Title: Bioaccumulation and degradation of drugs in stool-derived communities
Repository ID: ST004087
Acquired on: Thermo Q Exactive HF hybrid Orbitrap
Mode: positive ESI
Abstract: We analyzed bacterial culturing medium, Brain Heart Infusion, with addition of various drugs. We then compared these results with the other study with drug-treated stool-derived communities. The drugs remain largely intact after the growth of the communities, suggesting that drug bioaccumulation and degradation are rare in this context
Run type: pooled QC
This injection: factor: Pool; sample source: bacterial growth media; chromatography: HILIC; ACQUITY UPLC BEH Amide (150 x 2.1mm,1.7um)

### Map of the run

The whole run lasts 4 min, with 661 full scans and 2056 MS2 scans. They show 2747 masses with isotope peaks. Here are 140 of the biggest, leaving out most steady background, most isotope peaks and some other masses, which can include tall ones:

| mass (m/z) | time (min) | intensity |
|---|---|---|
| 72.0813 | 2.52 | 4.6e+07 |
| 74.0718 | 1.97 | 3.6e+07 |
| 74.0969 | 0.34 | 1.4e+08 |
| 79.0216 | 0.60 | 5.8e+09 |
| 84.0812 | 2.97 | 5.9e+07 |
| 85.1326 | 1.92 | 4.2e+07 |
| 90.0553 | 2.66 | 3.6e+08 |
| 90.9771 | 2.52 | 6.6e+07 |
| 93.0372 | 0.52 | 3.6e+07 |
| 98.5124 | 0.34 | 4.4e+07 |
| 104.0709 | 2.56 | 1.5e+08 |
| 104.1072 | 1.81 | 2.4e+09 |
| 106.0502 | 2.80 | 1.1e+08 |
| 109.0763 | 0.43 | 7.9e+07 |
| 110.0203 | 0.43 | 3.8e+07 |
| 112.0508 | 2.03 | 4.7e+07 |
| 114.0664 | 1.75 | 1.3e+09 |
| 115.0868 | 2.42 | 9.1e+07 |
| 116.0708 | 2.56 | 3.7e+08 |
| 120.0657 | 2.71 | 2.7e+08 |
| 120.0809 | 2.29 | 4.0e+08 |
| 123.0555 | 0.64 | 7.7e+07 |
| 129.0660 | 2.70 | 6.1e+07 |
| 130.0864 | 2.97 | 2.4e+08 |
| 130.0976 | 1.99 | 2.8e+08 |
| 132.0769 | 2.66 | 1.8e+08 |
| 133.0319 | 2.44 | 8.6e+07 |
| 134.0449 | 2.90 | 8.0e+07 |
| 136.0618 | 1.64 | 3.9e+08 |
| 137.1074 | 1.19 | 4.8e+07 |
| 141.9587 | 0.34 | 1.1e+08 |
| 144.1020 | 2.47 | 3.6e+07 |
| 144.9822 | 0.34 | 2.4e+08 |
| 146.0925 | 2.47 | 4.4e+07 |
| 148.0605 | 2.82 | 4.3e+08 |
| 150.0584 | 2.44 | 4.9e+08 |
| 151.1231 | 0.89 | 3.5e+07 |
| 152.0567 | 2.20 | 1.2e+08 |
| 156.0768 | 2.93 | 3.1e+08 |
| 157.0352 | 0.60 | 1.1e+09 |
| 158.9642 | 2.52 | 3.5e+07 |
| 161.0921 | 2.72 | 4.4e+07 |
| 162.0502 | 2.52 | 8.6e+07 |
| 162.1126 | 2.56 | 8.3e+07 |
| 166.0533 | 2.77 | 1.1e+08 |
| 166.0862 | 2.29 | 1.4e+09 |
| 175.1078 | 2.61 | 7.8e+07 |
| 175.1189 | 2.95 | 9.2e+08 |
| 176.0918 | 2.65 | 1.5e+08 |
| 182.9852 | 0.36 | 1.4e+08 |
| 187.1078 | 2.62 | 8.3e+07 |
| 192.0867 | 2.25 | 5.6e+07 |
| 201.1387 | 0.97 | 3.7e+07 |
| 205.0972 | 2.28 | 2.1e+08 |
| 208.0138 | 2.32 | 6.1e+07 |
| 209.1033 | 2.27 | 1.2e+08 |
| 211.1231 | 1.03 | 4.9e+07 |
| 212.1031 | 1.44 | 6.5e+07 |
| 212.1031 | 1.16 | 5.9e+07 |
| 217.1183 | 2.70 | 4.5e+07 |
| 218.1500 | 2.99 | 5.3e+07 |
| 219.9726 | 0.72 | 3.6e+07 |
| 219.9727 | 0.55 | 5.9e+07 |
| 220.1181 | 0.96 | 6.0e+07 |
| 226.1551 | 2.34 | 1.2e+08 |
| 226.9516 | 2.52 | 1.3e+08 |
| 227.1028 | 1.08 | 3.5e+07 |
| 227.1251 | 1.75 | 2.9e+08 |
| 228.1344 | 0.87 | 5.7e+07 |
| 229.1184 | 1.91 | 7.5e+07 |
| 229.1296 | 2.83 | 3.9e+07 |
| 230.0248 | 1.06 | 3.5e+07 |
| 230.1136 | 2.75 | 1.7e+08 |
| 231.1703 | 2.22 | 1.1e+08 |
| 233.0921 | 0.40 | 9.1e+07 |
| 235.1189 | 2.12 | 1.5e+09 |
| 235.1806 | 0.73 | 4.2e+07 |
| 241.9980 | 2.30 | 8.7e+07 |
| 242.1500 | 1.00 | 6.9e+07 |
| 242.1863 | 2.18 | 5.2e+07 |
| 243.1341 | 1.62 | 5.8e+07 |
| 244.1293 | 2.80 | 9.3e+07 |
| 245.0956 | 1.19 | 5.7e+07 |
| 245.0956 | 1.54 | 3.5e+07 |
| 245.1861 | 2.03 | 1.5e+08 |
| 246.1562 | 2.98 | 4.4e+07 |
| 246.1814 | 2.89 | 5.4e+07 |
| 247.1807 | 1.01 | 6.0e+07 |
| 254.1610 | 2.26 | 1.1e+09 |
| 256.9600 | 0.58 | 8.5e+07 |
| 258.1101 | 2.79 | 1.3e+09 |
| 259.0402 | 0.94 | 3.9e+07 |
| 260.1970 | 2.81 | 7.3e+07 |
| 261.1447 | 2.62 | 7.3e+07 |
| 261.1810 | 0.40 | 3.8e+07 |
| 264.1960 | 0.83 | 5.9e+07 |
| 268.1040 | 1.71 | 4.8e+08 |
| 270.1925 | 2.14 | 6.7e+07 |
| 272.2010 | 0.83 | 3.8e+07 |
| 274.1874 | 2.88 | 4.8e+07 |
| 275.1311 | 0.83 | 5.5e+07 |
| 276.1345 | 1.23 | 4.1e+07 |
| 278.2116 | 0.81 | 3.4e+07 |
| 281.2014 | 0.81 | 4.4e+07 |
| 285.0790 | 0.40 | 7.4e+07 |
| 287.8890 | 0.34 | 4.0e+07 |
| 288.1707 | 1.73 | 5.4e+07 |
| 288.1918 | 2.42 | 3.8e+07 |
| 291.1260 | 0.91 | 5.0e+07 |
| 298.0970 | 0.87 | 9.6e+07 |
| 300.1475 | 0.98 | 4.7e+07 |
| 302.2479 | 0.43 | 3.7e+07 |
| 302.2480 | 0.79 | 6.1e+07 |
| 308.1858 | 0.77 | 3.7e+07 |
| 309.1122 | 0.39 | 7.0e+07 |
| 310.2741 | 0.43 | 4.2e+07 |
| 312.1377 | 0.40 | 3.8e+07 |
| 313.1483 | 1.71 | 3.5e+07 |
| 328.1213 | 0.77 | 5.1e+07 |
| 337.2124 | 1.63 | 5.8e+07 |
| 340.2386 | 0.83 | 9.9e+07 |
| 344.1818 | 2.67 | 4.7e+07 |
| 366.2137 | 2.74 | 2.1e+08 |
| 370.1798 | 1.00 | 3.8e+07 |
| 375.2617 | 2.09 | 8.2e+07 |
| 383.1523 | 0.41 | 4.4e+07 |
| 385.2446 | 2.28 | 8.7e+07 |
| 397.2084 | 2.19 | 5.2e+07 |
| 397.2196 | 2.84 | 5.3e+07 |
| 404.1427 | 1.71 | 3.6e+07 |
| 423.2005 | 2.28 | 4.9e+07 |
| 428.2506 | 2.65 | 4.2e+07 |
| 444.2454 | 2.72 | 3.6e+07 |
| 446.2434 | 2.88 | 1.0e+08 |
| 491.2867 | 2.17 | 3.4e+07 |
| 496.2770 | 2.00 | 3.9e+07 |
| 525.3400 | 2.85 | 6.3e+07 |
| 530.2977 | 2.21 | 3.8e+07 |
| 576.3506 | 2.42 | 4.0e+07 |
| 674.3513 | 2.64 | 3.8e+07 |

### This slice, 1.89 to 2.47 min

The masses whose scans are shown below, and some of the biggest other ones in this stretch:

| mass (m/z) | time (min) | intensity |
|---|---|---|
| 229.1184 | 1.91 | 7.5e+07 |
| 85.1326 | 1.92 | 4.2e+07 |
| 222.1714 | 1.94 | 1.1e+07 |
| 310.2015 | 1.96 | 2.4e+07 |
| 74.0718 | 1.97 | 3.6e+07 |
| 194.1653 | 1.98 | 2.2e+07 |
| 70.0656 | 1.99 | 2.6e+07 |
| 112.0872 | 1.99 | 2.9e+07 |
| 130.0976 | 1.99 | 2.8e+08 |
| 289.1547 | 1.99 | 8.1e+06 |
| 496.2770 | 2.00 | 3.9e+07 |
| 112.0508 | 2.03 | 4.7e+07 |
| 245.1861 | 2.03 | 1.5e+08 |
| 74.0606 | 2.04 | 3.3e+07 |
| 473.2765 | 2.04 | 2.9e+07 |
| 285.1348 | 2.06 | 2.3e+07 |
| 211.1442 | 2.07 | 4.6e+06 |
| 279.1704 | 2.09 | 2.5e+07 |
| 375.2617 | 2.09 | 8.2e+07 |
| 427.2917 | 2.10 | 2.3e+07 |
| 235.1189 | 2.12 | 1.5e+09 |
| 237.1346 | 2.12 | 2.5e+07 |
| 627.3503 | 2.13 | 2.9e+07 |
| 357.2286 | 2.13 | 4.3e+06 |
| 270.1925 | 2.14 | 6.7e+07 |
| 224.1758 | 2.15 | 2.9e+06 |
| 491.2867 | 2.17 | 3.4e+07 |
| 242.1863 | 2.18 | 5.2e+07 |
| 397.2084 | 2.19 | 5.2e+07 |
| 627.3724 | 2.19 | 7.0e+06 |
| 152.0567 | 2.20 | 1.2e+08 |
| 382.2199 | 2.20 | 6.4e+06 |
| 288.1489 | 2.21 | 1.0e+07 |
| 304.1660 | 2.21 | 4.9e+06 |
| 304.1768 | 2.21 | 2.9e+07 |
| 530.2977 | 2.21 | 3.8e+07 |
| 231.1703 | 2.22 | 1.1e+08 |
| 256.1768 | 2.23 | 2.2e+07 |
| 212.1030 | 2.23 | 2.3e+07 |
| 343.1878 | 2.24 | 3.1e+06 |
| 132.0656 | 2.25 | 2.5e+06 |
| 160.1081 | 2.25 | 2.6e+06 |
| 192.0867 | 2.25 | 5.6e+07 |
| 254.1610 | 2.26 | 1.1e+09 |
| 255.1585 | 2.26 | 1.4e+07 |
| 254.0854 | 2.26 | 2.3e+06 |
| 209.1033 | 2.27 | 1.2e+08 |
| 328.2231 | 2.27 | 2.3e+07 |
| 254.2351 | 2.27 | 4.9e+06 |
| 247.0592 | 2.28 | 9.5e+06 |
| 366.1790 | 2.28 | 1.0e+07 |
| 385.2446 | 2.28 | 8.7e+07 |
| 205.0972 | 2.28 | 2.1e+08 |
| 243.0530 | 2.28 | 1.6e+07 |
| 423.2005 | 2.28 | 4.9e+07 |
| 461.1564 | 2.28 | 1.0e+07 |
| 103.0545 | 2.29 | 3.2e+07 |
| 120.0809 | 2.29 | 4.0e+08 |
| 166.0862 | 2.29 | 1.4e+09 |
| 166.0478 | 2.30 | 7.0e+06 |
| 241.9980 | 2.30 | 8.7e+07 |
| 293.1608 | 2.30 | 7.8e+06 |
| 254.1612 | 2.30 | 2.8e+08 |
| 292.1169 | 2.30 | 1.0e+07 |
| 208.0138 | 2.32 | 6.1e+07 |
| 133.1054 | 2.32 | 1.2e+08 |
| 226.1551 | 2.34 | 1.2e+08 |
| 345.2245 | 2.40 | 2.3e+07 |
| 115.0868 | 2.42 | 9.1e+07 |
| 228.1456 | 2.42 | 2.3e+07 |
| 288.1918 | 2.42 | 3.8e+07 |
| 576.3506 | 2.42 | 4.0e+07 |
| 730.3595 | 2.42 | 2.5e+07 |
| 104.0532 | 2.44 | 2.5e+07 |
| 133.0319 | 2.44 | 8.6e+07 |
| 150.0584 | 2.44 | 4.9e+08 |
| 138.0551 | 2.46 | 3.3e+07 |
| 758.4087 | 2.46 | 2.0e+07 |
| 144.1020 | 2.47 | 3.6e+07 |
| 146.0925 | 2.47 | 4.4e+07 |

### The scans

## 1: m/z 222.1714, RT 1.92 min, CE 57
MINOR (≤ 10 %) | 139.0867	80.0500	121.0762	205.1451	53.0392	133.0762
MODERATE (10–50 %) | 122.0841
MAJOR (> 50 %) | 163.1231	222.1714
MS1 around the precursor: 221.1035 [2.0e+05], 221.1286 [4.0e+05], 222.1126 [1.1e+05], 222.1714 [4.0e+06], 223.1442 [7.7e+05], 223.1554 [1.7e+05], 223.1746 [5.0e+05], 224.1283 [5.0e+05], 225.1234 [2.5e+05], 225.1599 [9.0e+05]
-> Ion C11H20N5+, likely [M+H]+ of C11H19N5; structure open. Likely class: Diazines.

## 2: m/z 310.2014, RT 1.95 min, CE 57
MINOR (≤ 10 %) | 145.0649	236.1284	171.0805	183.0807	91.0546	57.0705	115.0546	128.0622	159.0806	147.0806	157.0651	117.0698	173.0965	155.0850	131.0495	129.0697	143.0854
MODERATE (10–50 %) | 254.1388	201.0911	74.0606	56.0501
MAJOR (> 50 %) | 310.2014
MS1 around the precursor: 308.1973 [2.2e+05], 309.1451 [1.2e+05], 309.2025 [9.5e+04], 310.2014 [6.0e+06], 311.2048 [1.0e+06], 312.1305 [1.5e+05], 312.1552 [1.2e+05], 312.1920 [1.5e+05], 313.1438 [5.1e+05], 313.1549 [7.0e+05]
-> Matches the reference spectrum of nadolol. Formula C17H27NO4, ion [M+H]+, structure CC(C)(C)NCC(O)COc1cccc2c1CC(O)C(O)C2. Compound class: Benzenoids / Tetralins.

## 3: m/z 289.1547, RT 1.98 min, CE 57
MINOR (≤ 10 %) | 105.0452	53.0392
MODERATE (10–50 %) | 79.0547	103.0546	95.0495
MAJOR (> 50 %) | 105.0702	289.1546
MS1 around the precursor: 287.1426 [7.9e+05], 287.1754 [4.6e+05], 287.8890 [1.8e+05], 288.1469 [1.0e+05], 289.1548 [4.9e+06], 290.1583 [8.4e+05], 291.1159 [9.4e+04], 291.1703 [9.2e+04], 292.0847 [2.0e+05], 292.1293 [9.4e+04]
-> Ion C16H21N2O3+, likely [M+H]+ of C16H20N2O3; structure open.

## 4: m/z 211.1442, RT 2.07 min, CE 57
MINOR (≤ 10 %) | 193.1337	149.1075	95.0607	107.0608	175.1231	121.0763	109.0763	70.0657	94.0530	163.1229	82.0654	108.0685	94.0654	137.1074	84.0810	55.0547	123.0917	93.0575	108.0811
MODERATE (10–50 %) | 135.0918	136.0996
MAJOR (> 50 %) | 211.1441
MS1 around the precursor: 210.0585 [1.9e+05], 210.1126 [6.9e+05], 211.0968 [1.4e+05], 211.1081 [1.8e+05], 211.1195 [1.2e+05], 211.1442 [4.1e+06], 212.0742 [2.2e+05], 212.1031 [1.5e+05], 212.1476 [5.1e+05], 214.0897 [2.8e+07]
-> The ion is C11H19N2O2+.

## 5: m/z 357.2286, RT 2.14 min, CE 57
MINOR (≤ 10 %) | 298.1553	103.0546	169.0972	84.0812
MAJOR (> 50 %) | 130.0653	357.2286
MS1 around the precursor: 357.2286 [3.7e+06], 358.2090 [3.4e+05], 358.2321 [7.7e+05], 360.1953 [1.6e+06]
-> Fragments: 298.1553 C17H20N3O2+, 130.0653 C9H8N+, 103.0546 C8H7+. Tentative composition C20H29N4O2+.

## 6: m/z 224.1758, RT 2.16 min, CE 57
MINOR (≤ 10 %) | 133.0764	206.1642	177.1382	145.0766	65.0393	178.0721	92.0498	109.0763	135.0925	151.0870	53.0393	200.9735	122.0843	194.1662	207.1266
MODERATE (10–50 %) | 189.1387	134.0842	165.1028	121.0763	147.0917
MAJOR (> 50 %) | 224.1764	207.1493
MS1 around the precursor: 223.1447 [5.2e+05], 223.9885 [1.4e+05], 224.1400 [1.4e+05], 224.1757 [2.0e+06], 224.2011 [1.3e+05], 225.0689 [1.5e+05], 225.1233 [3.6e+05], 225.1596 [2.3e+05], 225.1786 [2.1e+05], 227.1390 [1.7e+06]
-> Ion C12H22N3O+, likely [M+H]+ of C12H21N3O; structure open.

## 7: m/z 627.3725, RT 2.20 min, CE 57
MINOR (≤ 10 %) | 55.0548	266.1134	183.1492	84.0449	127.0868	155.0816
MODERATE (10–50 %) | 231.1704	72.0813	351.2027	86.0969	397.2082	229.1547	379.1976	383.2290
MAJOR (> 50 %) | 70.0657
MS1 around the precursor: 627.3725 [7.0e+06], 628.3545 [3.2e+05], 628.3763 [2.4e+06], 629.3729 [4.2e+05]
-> By mass alone: 86.0969 C5H12N+, 72.0813 C4H10N+, 70.0657 C4H8N+, 55.0548 C4H7+.

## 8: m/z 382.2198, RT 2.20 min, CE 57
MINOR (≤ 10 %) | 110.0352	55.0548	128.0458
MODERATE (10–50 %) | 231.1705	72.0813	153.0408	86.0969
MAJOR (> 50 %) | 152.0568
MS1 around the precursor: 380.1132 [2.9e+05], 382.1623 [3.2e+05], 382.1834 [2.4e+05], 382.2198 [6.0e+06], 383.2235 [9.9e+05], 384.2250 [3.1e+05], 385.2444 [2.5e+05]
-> By mass alone: 110.0352 C4H4N3O+, 86.0969 C5H12N+, 72.0813 C4H10N+.

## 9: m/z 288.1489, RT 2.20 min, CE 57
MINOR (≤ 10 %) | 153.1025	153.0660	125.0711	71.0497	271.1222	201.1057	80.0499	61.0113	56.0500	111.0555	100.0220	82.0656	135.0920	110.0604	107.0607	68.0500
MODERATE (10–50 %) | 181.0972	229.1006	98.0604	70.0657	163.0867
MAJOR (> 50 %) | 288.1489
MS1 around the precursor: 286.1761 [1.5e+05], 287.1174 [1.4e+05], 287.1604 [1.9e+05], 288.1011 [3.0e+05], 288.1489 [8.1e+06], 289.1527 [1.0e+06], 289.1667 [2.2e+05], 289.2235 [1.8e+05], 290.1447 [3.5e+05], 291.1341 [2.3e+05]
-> Neutral losses: NH3 to 271.1222. Assigned ions: 229.1006 C10H17N2O2S+, 181.0972 C9H13N2O2+. Ion C11H22N5O2S+, likely [M+H]+ of C11H21N5O2S; structure open.
Chance of each structure for C11H21N5O2S [M+H]+:
  CSCCC1NC(=O)C(CCCNC(=N)N)NC1=O (in silico) 0.18
  none of these 0.82

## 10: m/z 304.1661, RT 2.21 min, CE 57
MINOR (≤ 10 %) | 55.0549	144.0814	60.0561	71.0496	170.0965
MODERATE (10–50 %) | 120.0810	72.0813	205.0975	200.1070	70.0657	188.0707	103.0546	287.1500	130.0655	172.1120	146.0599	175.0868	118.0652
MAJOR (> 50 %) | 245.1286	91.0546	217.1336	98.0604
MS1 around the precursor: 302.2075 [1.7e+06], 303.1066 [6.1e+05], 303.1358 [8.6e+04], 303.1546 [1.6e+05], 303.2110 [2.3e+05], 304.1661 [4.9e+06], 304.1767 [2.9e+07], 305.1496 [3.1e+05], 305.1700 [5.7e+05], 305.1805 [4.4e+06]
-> Tentative composition C16H22N3O3+. Another ion of the same compound would help confirm this. The spectrum may be mixed.

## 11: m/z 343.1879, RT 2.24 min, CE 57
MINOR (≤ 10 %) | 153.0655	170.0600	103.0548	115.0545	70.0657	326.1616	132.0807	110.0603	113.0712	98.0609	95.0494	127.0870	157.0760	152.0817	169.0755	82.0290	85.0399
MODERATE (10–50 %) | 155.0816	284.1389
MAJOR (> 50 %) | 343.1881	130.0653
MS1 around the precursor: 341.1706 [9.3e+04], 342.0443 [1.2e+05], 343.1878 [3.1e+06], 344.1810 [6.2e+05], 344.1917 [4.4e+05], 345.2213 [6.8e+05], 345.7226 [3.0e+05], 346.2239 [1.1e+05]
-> [M+H]+ of C17H22N6O2; a weak lead is NC(N)=NCCCC1NC(=O)C(Cc2c[nH]c3ccccc23)NC1=O or something close to it. Likely class: Indoles and derivatives.

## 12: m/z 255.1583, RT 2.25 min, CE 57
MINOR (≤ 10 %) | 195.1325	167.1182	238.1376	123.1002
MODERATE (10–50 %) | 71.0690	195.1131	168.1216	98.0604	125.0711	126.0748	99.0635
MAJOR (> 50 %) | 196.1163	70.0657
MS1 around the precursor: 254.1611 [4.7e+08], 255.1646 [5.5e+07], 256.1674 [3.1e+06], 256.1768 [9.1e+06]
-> By mass alone: 70.0657 C4H8N+. The spectrum may be mixed.

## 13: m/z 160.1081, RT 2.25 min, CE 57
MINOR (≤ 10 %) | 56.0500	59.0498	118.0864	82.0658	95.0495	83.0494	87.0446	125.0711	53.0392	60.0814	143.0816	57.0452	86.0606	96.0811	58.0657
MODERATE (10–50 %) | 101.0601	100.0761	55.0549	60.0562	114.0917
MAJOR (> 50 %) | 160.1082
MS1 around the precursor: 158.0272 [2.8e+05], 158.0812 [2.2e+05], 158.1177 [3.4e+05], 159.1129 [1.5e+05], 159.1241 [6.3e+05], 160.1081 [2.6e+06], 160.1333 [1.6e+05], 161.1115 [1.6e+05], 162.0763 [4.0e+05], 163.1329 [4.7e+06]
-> Assigned product ions: 118.0864 C5H12NO2+, 101.0601 C5H9O2+, 100.0761 C5H10NO+, 59.0498 C3H7O+, 56.0500 C3H6N+, 55.0549 C4H7+. Level 3: related to the [M+H]+ ion of 4-guanidinobutanoic acid, NC(N)=NCCCC(=O)O, with +CH2 (+14.0157 Da). Likely C6H13N3O2, observed as [M+H]+. The link is tentative.

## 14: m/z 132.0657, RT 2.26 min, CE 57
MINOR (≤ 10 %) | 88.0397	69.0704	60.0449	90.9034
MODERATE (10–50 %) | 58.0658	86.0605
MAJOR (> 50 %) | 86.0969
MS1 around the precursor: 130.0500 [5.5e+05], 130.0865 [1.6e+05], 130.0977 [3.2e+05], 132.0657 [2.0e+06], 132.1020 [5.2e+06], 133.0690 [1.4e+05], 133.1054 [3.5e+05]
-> Neutral losses: C2H2O3 to 58.0658. Fragments: 88.0397 C3H6NO2+, 86.0605 C4H8NO+, 60.0449 C2H6NO+, 58.0658 C3H8N+. Tentative composition C5H10NO3+. Possibly formed in the source. Some main peaks are unassigned, so the spectrum may be mixed. The spectrum may be mixed.

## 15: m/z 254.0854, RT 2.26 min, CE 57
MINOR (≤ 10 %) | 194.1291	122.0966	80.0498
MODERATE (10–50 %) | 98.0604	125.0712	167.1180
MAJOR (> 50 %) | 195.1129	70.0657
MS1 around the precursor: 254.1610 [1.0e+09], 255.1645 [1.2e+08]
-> By mass alone: 98.0604 C5H8NO+, 70.0657 C4H8N+. The spectrum may be mixed.

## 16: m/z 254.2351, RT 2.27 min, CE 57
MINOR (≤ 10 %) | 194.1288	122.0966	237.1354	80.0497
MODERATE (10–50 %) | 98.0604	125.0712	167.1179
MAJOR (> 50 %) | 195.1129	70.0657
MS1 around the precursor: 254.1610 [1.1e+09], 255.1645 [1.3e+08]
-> No confident match or formula. The spectrum may be mixed.

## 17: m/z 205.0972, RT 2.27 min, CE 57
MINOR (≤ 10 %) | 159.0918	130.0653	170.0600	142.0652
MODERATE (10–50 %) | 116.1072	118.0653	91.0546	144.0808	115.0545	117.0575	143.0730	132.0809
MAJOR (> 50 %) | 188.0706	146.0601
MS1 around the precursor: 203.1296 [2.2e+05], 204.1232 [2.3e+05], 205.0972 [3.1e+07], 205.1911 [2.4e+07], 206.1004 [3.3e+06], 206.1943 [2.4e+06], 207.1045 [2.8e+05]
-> Losses: H3N (ammonia) to 188.0706. Putatively Tryptophan (C11H12N2O2, [M+H]+): NC(Cc1c[nH]c2ccccc12)C(=O)O. Class: Organoheterocyclic compounds > Indoles and derivatives.

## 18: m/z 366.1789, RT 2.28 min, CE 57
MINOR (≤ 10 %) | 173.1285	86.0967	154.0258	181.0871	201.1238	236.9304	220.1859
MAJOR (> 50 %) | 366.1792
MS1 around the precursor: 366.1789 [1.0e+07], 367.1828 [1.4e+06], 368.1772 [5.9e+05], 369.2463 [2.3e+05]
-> [M+K]+ of C16H29N3O4; a weak lead is Leu-Val-Pro, CC(C)CC(N)C(=O)NC(C(=O)N1CCCC1C(=O)O)C(C)C or something close to it. Likely class: Carboxylic acids and derivatives. Another ion of the same compound would help confirm this.

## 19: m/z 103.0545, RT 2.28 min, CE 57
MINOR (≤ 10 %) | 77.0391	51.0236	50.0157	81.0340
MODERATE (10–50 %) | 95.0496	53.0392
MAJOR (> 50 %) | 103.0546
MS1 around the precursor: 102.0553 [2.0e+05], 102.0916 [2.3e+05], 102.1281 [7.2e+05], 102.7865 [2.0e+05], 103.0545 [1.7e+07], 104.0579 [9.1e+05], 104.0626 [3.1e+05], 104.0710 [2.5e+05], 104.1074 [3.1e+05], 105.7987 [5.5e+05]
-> Fragment formulas: 77.0391 C6H5+, 53.0392 C4H5+, 51.0236 C4H3+. The ion is C8H7+.

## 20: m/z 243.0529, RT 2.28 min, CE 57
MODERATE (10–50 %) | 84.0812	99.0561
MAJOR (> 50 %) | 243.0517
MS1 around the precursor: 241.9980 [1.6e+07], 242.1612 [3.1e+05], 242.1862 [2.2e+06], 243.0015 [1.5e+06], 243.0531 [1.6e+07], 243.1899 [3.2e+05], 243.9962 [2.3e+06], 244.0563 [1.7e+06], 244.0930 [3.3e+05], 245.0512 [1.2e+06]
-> Comes out with scan 17, and the two masses fit one molecule, C11H12N2O2, as [M+H]+ there and [M+K]+ here. Likely Tryptophan, NC(Cc1c[nH]c2ccccc12)C(=O)O (C11H12N2O2, [M+K]+). Likely class: Indoles and derivatives. Another ion of the same compound would help confirm this.

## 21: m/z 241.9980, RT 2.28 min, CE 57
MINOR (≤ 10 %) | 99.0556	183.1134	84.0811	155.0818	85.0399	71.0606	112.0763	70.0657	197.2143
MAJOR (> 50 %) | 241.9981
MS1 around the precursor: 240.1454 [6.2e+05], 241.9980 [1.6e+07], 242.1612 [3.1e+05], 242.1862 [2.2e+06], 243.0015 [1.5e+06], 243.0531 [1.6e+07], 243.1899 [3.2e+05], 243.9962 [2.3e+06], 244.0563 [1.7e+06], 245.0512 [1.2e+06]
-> Not annotated.

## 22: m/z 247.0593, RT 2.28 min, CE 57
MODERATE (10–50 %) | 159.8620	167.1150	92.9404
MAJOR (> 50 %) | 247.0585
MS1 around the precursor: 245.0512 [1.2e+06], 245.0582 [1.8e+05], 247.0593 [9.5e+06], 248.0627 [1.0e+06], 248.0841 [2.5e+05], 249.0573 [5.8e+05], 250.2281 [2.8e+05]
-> The ion is C9H12KN4O2+. Another ion of the same compound would help confirm this.

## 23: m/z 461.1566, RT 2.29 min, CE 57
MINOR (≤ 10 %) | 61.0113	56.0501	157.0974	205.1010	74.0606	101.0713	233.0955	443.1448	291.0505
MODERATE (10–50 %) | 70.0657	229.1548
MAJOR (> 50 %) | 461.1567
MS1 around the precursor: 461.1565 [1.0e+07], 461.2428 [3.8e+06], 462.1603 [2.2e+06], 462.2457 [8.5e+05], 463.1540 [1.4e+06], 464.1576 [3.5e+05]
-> Candidate ion formulas, none certain: C23H29N2O4S2+ 0.59. If right, neutral C23H28N2O4S2, [M+H]+. Under C23H29N2O4S2+: fragment formulas: 229.1548 C11H21N2O3+, 70.0657 C4H8N+, 61.0113 C2H5S+.

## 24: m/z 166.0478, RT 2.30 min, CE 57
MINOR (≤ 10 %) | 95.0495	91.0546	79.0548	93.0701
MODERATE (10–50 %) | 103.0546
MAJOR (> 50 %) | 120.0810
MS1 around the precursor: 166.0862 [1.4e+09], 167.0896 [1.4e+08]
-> Unknown. The spectrum may be mixed.

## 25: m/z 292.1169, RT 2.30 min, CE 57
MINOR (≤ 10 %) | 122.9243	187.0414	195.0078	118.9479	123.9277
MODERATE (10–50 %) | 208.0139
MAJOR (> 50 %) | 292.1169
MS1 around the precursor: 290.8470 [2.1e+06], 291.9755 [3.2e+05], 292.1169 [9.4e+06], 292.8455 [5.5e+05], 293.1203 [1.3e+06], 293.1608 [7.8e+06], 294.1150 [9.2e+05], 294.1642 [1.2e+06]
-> The ion is C11H19KN5O2+. Another ion of the same compound would help confirm this.

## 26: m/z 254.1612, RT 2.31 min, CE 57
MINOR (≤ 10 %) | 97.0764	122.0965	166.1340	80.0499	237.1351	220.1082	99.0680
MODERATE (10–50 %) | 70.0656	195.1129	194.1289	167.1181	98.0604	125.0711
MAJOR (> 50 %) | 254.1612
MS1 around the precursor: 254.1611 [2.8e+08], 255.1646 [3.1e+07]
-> [M+H]+ of C11H19N5O2; a weak lead is Verpacamide A, NC(N)=NCCCC1NC(=O)C2CCCN2C1=O or something close to it. Likely class: Carboxylic acids and derivatives.

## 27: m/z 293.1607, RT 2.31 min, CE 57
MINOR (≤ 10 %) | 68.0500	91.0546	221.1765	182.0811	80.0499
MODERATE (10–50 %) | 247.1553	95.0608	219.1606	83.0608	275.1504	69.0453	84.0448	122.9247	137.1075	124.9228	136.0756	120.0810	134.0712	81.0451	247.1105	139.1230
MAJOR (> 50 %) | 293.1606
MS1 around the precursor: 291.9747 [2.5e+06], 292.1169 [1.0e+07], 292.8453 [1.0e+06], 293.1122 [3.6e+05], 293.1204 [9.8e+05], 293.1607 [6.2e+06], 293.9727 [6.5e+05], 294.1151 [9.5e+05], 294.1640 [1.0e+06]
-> Peaks explained: 247.1553 C13H19N4O+, 219.1606 C12H19N4+, 95.0608 C5H7N2+. Tentative composition C14H21N4O3+.

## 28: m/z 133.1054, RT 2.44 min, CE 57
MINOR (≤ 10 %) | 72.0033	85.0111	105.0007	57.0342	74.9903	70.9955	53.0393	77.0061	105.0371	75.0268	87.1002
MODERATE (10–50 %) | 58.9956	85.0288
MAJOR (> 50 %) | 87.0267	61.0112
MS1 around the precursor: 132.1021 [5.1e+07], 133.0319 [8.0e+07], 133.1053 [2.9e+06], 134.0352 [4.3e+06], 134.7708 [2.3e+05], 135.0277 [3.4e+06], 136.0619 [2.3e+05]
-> Tentative composition C6H14NO2+. What was isolated is the M+1 isotope of that ion. The spectrum may be mixed.

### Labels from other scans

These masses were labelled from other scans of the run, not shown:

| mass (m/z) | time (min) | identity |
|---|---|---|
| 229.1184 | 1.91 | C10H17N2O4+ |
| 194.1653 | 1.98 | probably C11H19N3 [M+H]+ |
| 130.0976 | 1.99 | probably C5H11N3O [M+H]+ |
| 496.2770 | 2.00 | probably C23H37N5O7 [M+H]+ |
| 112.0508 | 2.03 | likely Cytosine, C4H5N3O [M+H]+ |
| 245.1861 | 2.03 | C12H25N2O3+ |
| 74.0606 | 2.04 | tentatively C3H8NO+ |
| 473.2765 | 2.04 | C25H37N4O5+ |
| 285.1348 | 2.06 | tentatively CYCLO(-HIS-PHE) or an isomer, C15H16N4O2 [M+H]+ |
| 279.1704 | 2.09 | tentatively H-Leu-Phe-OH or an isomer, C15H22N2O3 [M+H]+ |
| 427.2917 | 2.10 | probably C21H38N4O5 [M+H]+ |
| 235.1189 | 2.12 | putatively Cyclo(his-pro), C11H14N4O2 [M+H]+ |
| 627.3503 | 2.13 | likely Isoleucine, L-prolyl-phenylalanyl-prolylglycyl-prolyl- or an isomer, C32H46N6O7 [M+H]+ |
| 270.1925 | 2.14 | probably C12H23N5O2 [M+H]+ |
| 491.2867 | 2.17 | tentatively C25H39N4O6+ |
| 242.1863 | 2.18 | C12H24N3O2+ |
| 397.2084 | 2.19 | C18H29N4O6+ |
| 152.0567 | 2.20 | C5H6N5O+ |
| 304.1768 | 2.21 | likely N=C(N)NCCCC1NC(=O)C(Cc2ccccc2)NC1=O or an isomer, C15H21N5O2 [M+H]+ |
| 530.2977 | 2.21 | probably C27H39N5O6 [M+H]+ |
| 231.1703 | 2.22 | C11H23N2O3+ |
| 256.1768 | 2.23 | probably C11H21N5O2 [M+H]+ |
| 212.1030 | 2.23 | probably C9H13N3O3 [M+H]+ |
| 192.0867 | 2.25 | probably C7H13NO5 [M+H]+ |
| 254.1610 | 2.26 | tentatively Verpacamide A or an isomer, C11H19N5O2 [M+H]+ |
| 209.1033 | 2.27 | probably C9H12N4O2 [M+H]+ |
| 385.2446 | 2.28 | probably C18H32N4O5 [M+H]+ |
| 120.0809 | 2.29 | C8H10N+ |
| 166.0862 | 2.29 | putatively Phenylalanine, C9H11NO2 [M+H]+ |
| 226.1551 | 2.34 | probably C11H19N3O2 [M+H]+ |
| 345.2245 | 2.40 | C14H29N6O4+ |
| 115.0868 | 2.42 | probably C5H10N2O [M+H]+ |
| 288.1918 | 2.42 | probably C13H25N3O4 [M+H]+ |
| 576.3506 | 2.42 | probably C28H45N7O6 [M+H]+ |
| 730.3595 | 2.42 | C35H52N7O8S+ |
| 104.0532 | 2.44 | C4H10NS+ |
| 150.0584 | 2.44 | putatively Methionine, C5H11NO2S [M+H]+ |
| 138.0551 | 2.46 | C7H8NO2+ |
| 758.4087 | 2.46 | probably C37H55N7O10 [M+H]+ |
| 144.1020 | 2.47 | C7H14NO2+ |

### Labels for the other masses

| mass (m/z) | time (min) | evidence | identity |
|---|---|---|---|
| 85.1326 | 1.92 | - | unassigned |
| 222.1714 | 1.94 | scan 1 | probably C11H19N5 [M+H]+ |
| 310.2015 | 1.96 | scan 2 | putatively nadolol, C17H27NO4 [M+H]+ |
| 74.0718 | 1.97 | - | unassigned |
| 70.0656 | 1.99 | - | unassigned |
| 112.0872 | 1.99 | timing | probably [M+H-H2O]+ of the molecule that gives 130.0976 (C5H11N3O) |
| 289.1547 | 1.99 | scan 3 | probably C16H20N2O3 [M+H]+ |
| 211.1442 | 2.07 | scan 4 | C11H19N2O2+ |
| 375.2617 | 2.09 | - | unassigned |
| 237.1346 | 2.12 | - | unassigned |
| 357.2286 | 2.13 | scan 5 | tentatively C20H29N4O2+ |
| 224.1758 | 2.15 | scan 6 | probably C12H21N3O [M+H]+ |
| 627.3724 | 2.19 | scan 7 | unassigned |
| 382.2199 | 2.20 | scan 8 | unassigned |
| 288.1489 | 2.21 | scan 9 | probably C11H21N5O2S [M+H]+ |
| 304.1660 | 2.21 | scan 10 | tentatively C16H22N3O3+ (the spectrum may be mixed) |
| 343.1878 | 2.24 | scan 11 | tentatively NC(N)=NCCCC1NC(=O)C(Cc2c[nH]c3ccccc23)NC1=O or an isomer, C17H22N6O2 [M+H]+ |
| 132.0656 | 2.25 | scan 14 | tentatively C5H10NO3+ (the spectrum may be mixed) |
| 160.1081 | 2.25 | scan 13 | probably C6H13N3O2 [M+H]+ |
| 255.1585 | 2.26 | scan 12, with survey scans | probably an isotope peak of 254.1610 |
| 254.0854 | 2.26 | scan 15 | unassigned |
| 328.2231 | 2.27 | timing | probably [M+H]+ of the molecule that gives 366.1790 (tentatively Leu-Val-Pro or an isomer) |
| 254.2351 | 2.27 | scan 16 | unassigned |
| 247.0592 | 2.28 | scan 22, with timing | probably [M+K]+ of the molecule that gives 209.1033 (C9H12N4O2) |
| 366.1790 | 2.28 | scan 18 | tentatively Leu-Val-Pro or an isomer, C16H29N3O4 [M+K]+ |
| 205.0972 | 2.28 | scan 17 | putatively Tryptophan, C11H12N2O2 [M+H]+ |
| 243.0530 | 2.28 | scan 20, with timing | probably [M+K]+ of the molecule that gives 205.0972 (putatively Tryptophan) |
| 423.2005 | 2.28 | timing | probably [M+K]+ of the molecule that gives 385.2446 (C18H32N4O5) |
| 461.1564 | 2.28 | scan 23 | unassigned |
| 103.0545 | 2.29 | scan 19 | probably C8H7+ |
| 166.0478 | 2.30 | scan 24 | unassigned |
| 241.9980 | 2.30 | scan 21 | unassigned |
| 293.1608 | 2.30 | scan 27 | tentatively C14H21N4O3+ |
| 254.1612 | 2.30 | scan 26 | tentatively Verpacamide A or an isomer, C11H19N5O2 [M+H]+ |
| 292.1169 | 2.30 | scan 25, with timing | probably [M+K]+ of the molecule that gives 254.1612 (tentatively Verpacamide A or an isomer) |
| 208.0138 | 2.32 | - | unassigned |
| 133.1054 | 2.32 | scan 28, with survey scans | probably an isotope peak of 132.1020 |
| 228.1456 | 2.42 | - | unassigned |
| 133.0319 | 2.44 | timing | probably [M+H-NH3]+ of the molecule that gives 150.0584 (putatively Methionine) |
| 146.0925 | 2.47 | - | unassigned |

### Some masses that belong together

- At 1.99 min, 2 masses probably come from one molecule, C5H11N3O: 130.0976 [M+H]+ and 112.0872 [M+H-H2O]+.
- At 2.27 min, 2 masses probably come from one molecule, C9H12N4O2: 209.1033 [M+H]+ and 247.0592 [M+K]+.
- At 2.28 min, 2 masses probably come from one molecule, tentatively Leu-Val-Pro or an isomer (C16H29N3O4): 366.1790 [M+K]+ and 328.2231 [M+H]+.
- At 2.28 min, 2 masses probably come from one molecule, C18H32N4O5: 385.2446 [M+H]+ and 423.2005 [M+K]+.
- At 2.28 min, 2 masses probably come from one molecule, putatively Tryptophan (C11H12N2O2): 205.0972 [M+H]+ and 243.0530 [M+K]+.
- At 2.30 min, 2 masses probably come from one molecule, tentatively Verpacamide A or an isomer (C11H19N5O2): 254.1612 [M+H]+ and 292.1169 [M+K]+.
- At 2.44 min, 2 masses probably come from one molecule, putatively Methionine (C5H11NO2S): 150.0584 [M+H]+ and 133.0319 [M+H-NH3]+.